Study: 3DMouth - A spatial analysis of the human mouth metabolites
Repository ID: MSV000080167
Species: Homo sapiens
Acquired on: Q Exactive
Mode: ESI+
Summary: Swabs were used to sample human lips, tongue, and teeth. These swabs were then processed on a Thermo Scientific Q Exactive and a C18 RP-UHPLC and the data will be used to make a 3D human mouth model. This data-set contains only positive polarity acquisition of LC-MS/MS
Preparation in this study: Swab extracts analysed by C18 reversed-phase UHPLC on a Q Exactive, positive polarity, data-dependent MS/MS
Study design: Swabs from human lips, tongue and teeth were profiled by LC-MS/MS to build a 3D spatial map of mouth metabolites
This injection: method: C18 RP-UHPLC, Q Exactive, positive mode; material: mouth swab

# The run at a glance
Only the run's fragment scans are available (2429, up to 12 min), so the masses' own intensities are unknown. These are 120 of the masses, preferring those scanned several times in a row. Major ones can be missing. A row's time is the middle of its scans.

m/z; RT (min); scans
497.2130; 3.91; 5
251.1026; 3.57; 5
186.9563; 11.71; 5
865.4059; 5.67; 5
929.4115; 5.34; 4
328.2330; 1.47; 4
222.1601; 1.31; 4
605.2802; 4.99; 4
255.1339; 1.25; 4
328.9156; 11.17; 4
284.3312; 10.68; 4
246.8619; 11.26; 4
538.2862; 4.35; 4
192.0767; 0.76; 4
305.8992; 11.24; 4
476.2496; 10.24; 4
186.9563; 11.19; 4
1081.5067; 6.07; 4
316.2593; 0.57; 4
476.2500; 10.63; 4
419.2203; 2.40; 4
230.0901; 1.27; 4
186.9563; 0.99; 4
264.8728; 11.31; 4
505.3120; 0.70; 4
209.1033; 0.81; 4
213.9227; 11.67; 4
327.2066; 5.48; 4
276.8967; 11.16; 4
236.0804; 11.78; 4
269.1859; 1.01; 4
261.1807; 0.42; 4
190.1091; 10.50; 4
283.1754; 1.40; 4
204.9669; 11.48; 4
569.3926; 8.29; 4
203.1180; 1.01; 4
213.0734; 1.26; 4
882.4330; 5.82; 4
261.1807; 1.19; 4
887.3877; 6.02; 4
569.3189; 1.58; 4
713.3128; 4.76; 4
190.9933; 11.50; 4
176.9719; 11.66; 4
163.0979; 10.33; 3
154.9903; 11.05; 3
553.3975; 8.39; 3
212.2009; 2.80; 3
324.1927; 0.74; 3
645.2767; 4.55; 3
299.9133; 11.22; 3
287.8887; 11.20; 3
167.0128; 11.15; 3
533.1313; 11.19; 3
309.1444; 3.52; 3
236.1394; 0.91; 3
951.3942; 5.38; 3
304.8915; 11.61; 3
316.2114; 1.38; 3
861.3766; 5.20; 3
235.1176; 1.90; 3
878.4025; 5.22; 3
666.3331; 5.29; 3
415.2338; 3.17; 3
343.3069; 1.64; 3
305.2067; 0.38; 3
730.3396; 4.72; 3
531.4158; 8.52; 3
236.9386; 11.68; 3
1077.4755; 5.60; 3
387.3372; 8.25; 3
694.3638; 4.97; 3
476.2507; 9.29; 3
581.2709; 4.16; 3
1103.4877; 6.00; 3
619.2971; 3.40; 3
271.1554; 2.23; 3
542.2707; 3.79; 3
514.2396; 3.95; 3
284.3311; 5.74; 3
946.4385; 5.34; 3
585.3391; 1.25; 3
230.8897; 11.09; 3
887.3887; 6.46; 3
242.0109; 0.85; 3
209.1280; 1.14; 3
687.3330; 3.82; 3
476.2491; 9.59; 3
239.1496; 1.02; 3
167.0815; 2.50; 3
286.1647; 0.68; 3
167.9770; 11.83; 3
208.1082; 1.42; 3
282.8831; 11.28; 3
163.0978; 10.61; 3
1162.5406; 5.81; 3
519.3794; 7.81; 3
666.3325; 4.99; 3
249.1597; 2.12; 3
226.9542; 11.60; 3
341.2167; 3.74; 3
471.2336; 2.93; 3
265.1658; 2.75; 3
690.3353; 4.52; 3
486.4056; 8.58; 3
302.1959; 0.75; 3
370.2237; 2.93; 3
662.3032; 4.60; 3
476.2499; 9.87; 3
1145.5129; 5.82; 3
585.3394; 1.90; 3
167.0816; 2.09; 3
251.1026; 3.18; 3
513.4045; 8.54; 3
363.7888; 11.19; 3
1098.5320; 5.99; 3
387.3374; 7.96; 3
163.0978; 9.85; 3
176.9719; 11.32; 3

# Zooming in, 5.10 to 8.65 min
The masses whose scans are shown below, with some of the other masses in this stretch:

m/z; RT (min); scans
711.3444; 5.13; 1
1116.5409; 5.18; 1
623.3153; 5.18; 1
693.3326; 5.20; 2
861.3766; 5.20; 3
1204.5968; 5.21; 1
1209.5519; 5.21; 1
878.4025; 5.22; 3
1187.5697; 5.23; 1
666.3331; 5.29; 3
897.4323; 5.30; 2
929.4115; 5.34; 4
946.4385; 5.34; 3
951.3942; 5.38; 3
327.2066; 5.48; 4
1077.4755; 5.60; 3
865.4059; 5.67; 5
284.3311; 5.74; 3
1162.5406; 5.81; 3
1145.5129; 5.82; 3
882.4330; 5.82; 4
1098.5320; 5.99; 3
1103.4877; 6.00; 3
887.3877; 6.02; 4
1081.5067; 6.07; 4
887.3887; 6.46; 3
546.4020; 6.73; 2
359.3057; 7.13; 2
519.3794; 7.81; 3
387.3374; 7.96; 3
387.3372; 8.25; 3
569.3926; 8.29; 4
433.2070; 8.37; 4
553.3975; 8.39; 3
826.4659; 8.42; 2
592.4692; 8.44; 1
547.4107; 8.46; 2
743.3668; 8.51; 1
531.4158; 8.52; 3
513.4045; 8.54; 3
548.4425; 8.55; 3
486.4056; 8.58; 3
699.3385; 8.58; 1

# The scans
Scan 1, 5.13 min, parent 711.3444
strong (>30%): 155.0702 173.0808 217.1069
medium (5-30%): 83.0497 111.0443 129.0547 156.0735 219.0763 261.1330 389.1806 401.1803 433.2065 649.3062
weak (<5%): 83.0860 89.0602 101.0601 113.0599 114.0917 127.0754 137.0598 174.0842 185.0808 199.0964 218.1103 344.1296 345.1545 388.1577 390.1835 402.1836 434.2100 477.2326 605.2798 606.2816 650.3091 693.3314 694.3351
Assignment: Ion formula probably C32H55O17+.
Assigned peaks:
- m/z 83.0497 C5H7O+
- m/z 111.0443 C6H7O2+
- m/z 129.0547 C6H9O3+
- m/z 199.0964 C10H15O4+
- m/z 217.1069 C10H17O5+
- m/z 261.1330 C12H21O6+
- m/z 389.1806 C18H29O9+
- m/z 401.1803 C19H29O9+
- m/z 433.2065 C20H33O10+
- m/z 605.2798 C28H45O14+
- m/z 649.3062 C30H49O15+ (loss of C2H6O2)

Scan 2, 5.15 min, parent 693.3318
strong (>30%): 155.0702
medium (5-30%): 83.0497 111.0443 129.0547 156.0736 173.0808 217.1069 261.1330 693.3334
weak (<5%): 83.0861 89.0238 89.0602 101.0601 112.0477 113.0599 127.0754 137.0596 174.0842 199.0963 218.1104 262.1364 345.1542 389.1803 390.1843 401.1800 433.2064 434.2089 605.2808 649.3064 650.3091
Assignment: C32H53O16+; most likely C32H52O16 as [M+H]+. No structure assigned.
Assigned peaks:
- m/z 83.0497 C5H7O+
- m/z 111.0443 C6H7O2+
- m/z 127.0754 C7H11O2+
- m/z 129.0547 C6H9O3+
- m/z 217.1069 C10H17O5+
- m/z 261.1330 C12H21O6+
- m/z 433.2064 C20H33O10+
- m/z 649.3064 C30H49O15+ (loss of C2H4O)
- m/z 693.3334 C32H53O16+ precursor

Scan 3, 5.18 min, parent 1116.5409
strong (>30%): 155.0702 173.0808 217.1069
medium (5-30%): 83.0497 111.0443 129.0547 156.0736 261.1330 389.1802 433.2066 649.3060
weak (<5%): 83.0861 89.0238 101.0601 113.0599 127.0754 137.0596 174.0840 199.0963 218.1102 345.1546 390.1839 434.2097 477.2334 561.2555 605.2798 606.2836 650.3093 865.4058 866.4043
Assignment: Ion formula probably C50H86NO26+.
Assigned peaks:
- m/z 83.0497 C5H7O+
- m/z 111.0443 C6H7O2+
- m/z 127.0754 C7H11O2+
- m/z 129.0547 C6H9O3+
- m/z 217.1069 C10H17O5+
- m/z 261.1330 C12H21O6+
- m/z 649.3060 C30H49O15+

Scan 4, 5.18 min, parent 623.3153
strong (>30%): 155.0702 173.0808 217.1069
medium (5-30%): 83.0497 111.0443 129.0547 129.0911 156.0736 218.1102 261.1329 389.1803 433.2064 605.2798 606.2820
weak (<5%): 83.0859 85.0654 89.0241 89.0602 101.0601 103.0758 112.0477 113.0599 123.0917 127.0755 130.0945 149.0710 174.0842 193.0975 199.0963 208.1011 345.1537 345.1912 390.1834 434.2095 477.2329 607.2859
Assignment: Ion formula probably C28H48NO14+. What was isolated is the M+1 isotope of that ion.

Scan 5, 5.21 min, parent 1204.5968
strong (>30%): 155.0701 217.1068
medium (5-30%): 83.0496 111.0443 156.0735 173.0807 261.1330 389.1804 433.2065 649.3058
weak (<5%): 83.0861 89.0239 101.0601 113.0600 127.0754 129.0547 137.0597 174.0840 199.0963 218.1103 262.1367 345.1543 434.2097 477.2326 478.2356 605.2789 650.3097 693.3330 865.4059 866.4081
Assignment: C54H94NO28+; most likely C54H90O28 as [M+NH4]+. No structure assigned.
Assigned peaks:
- m/z 83.0496 C5H7O+
- m/z 111.0443 C6H7O2+
- m/z 127.0754 C7H11O2+
- m/z 129.0547 C6H9O3+
- m/z 217.1068 C10H17O5+
- m/z 261.1330 C12H21O6+

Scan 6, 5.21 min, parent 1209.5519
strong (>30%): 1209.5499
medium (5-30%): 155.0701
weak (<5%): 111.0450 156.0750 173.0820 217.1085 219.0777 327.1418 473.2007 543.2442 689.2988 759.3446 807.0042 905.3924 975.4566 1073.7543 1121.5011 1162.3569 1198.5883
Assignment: Comes out with scan 5, and the two masses fit one molecule, C54H90O28, as [M+NH4]+ there and [M+Na]+ here. That would make the ion C54H90NaO28+.
Assigned peaks:
- m/z 111.0450 C6H7O2+
- m/z 217.1085 C10H17O5+
- m/z 219.0777 C14H12NaO+
- m/z 1209.5499 C54H90NaO28+ precursor

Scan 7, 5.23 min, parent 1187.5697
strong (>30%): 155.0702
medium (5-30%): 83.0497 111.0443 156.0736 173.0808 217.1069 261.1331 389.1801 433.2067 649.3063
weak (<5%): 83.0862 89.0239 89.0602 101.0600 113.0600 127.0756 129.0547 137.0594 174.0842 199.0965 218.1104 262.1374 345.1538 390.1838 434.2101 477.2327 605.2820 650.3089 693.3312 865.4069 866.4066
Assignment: Elutes with scan 5, and the two masses fit one molecule, C54H90O28, as [M+NH4]+ there and [M+H]+ here. That would make the ion C54H91O28+.
Assigned peaks:
- m/z 83.0497 C5H7O+
- m/z 111.0443 C6H7O2+
- m/z 129.0547 C6H9O3+
- m/z 217.1069 C10H17O5+
- m/z 261.1331 C12H21O6+

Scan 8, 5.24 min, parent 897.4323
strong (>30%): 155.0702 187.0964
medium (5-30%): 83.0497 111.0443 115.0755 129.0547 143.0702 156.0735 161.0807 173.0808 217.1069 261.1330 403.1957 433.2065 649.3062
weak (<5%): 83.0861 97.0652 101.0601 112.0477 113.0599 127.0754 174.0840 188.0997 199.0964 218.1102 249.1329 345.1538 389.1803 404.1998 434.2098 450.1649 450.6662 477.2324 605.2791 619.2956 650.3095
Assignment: Ion formula probably C41H69O21+. This ion alone may not settle the call.
Assigned peaks:
- m/z 83.0497 C5H7O+
- m/z 111.0443 C6H7O2+
- m/z 115.0755 C6H11O2+
- m/z 127.0754 C7H11O2+
- m/z 129.0547 C6H9O3+
- m/z 143.0702 C7H11O3+
- m/z 161.0807 C7H13O4+
- m/z 187.0964 C9H15O4+
- m/z 217.1069 C10H17O5+
- m/z 261.1330 C12H21O6+
- m/z 649.3062 C30H49O15+

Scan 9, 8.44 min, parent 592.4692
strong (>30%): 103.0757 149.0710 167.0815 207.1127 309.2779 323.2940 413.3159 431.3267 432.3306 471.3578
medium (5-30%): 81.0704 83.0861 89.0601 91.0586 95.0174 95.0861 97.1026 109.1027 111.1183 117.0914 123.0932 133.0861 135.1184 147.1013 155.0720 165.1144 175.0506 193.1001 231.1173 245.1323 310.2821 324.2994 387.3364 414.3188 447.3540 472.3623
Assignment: Ion formula probably C32H67NO6P+. The call may need more than this one scan.
Assigned peaks:
- m/z 81.0704 C6H9+
- m/z 83.0861 C6H11+
- m/z 95.0861 C7H11+
- m/z 97.1026 C7H13+
- m/z 103.0757 C5H11O2+
- m/z 109.1027 C8H13+
- m/z 111.1183 C8H15+
- m/z 117.0914 C6H13O2+
- m/z 135.1184 C10H15+
- m/z 147.1013 C7H15O3+
- m/z 175.0506 C7H12O3P+
- m/z 207.1127 C9H20O3P+
- m/z 309.2779 C20H37O2+
- m/z 323.2940 C21H39O2+
- m/z 431.3267 C24H48O4P+

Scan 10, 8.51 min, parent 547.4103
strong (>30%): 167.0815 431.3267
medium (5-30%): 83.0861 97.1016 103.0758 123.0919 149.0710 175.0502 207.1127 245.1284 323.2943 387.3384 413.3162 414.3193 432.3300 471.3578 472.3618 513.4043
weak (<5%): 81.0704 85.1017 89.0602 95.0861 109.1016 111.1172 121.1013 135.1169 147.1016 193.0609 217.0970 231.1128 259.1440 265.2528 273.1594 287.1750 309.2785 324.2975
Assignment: Ion formula probably C32H55N2O5+.
Assigned peaks:
- m/z 83.0861 C6H11+
- m/z 95.0861 C7H11+
- m/z 97.1016 C7H13+
- m/z 103.0758 C5H11O2+
- m/z 123.0919 C7H11N2+
- m/z 149.0710 C8H9N2O+
- m/z 167.0815 C8H11N2O2+
- m/z 175.0502 C9H7N2O2+
- m/z 207.1127 C11H15N2O2+
- m/z 231.1128 C13H15N2O2+
- m/z 245.1284 C14H17N2O2+
- m/z 259.1440 C15H19N2O2+
- m/z 309.2785 C20H37O2+
- m/z 323.2943 C21H39O2+
- m/z 387.3384 C25H43N2O+
- m/z 413.3162 C26H41N2O2+
- m/z 431.3267 C26H43N2O3+
- m/z 471.3578 C29H47N2O3+ (loss of C3H8O2)

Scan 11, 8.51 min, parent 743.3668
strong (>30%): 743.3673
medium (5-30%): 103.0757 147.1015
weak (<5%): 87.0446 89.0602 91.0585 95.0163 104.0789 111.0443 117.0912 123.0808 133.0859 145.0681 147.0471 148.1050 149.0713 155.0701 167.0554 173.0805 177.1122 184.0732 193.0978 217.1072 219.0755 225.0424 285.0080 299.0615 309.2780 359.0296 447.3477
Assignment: Low-mass fragments fit 89.0602 C4H9O2+, 87.0446 C4H7O2+. Often a marker: 89.0602 (polyethylene glycol unit); isomers are possible.

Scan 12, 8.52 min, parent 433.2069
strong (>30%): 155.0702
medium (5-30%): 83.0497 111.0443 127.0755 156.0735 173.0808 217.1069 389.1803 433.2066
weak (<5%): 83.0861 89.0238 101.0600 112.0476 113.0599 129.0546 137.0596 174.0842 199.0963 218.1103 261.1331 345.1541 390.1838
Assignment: [M+H]+ of C20H32O10; best candidate, uncertain: 1,4,7,14,17,20-hexaoxacyclohexacosane-8,13,21,26-tetrone, O=C1CCCCC(=O)OCCOCCOC(=O)CCCCC(=O)OCCOCCO1. Class: Carboxylic acids and derivatives.
Candidates for C20H32O10 [M+H]+, with the chance of each:
- 1,4,7,14,17,20-hexaoxacyclohexacosane-8,13,21,26-tetrone, O=C1CCCCC(=O)OCCOCCOC(=O)CCCCC(=O)OCCOCCO1, p=67%
- other, p=33%
Assigned peaks:
- m/z 83.0497 C5H7O+
- m/z 111.0443 C6H7O2+
- m/z 127.0755 C7H11O2+
- m/z 217.1069 C10H17O5+
- m/z 389.1803 C18H29O9+ (loss of C2H4O)
- m/z 433.2066 C20H33O10+ precursor

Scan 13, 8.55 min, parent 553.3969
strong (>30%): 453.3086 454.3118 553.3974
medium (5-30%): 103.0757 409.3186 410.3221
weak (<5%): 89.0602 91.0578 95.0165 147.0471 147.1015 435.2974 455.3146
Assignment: C32H54N2NaO4+; most likely C32H54N2O4 as [M+Na]+. No structure assigned. This ion alone may not settle the call.
Assigned peaks:
- m/z 103.0757 C5H11O2+
- m/z 453.3086 C26H42N2NaO3+
- m/z 553.3974 C32H54N2NaO4+ precursor

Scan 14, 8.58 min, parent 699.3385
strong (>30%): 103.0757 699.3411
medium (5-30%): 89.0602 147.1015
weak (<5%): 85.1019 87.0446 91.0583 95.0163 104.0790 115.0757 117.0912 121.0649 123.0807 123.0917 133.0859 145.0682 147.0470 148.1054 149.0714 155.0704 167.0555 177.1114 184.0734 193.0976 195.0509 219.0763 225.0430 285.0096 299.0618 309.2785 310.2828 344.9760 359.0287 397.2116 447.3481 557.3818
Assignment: Low-mass fragments fit 89.0602 C4H9O2+, 87.0446 C4H7O2+. Often a marker: 89.0602 (polyethylene glycol unit); isomers are possible.

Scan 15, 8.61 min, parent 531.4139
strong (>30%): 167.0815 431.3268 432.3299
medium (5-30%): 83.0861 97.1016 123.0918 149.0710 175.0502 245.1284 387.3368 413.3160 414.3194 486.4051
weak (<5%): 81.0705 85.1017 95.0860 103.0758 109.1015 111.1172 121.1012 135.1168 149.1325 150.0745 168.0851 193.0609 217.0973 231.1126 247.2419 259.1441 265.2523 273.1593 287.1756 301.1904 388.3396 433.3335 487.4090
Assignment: C32H55N2O4+; most likely C32H54N2O4 as [M+H]+. No structure assigned.
Assigned peaks:
- m/z 83.0861 C6H11+
- m/z 97.1016 C7H13+
- m/z 123.0918 C7H11N2+
- m/z 149.0710 C8H9N2O+
- m/z 167.0815 C8H11N2O2+
- m/z 175.0502 C9H7N2O2+
- m/z 231.1126 C13H15N2O2+
- m/z 245.1284 C14H17N2O2+
- m/z 259.1441 C15H19N2O2+
- m/z 387.3368 C25H43N2O+
- m/z 413.3160 C26H41N2O2+
- m/z 431.3268 C26H43N2O3+

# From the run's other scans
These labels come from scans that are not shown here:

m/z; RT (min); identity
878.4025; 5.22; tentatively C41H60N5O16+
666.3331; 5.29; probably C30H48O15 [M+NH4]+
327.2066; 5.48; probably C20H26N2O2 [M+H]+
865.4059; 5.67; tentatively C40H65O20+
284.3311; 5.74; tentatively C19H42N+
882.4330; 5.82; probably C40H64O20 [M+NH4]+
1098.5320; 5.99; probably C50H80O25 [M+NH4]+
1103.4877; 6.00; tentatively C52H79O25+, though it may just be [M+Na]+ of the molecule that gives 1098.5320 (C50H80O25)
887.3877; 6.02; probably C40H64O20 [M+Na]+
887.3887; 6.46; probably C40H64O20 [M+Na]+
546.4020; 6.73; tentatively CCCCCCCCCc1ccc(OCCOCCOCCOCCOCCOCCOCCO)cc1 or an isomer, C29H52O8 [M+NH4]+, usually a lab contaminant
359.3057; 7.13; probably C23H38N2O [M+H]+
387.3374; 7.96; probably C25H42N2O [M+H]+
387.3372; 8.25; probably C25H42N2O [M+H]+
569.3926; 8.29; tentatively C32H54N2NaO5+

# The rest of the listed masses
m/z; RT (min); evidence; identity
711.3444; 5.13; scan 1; tentatively C32H55O17+
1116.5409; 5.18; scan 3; tentatively C50H86NO26+
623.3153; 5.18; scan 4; perhaps an isotope peak of C28H48NO14+
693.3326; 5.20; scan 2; probably C32H52O16 [M+H]+
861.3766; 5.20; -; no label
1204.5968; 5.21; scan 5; probably C54H90O28 [M+NH4]+
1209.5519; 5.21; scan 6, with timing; probably [M+Na]+ of the molecule that gives 1204.5968 (C54H90O28)
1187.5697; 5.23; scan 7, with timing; probably [M+H]+ of the molecule that gives 1204.5968 (C54H90O28)
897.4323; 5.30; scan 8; tentatively C41H69O21+
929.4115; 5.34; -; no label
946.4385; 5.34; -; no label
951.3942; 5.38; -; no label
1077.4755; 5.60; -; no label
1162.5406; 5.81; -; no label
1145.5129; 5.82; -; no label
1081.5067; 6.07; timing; probably [M+H]+ of the molecule that gives 1098.5320 (C50H80O25)
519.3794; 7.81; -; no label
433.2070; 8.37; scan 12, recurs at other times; tentatively 1,4,7,14,17,20-hexaoxacyclohexacosane-8,13,21,26-tetrone, C20H32O10 [M+H]+, usually a lab contaminant (perhaps background, or a peak's tail)
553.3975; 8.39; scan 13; probably C32H54N2O4 [M+Na]+
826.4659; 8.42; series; probably a PEG-type polymer or detergent, in a series 44.026 Da apart in neutral mass
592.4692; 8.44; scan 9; tentatively C32H67NO6P+
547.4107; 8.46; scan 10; tentatively C32H55N2O5+
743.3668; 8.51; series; probably a PEG-type polymer or detergent, in a series 44.026 Da apart in neutral mass
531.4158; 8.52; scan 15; probably C32H54N2O4 [M+H]+
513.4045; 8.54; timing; probably [M+H-H2O]+ of the molecule that gives 531.4158 (C32H54N2O4)
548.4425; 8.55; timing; probably [M+NH4]+ of the molecule that gives 531.4158 (C32H54N2O4)
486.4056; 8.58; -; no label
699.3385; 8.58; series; probably a PEG-type polymer or detergent, in a series 44.026 Da apart in neutral mass

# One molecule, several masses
- At 5.21 min, 3 masses probably come from one molecule, C54H90O28: 1204.5968 [M+NH4]+, 1187.5697 [M+H]+ and 1209.5519 [M+Na]+.
- At 5.99 min, 2 masses probably come from one molecule, C50H80O25: 1098.5320 [M+NH4]+ and 1081.5067 [M+H]+.
- At 8.52 min, 3 masses probably come from one molecule, C32H54N2O4: 531.4158 [M+H]+, 548.4425 [M+NH4]+ and 513.4045 [M+H-H2O]+.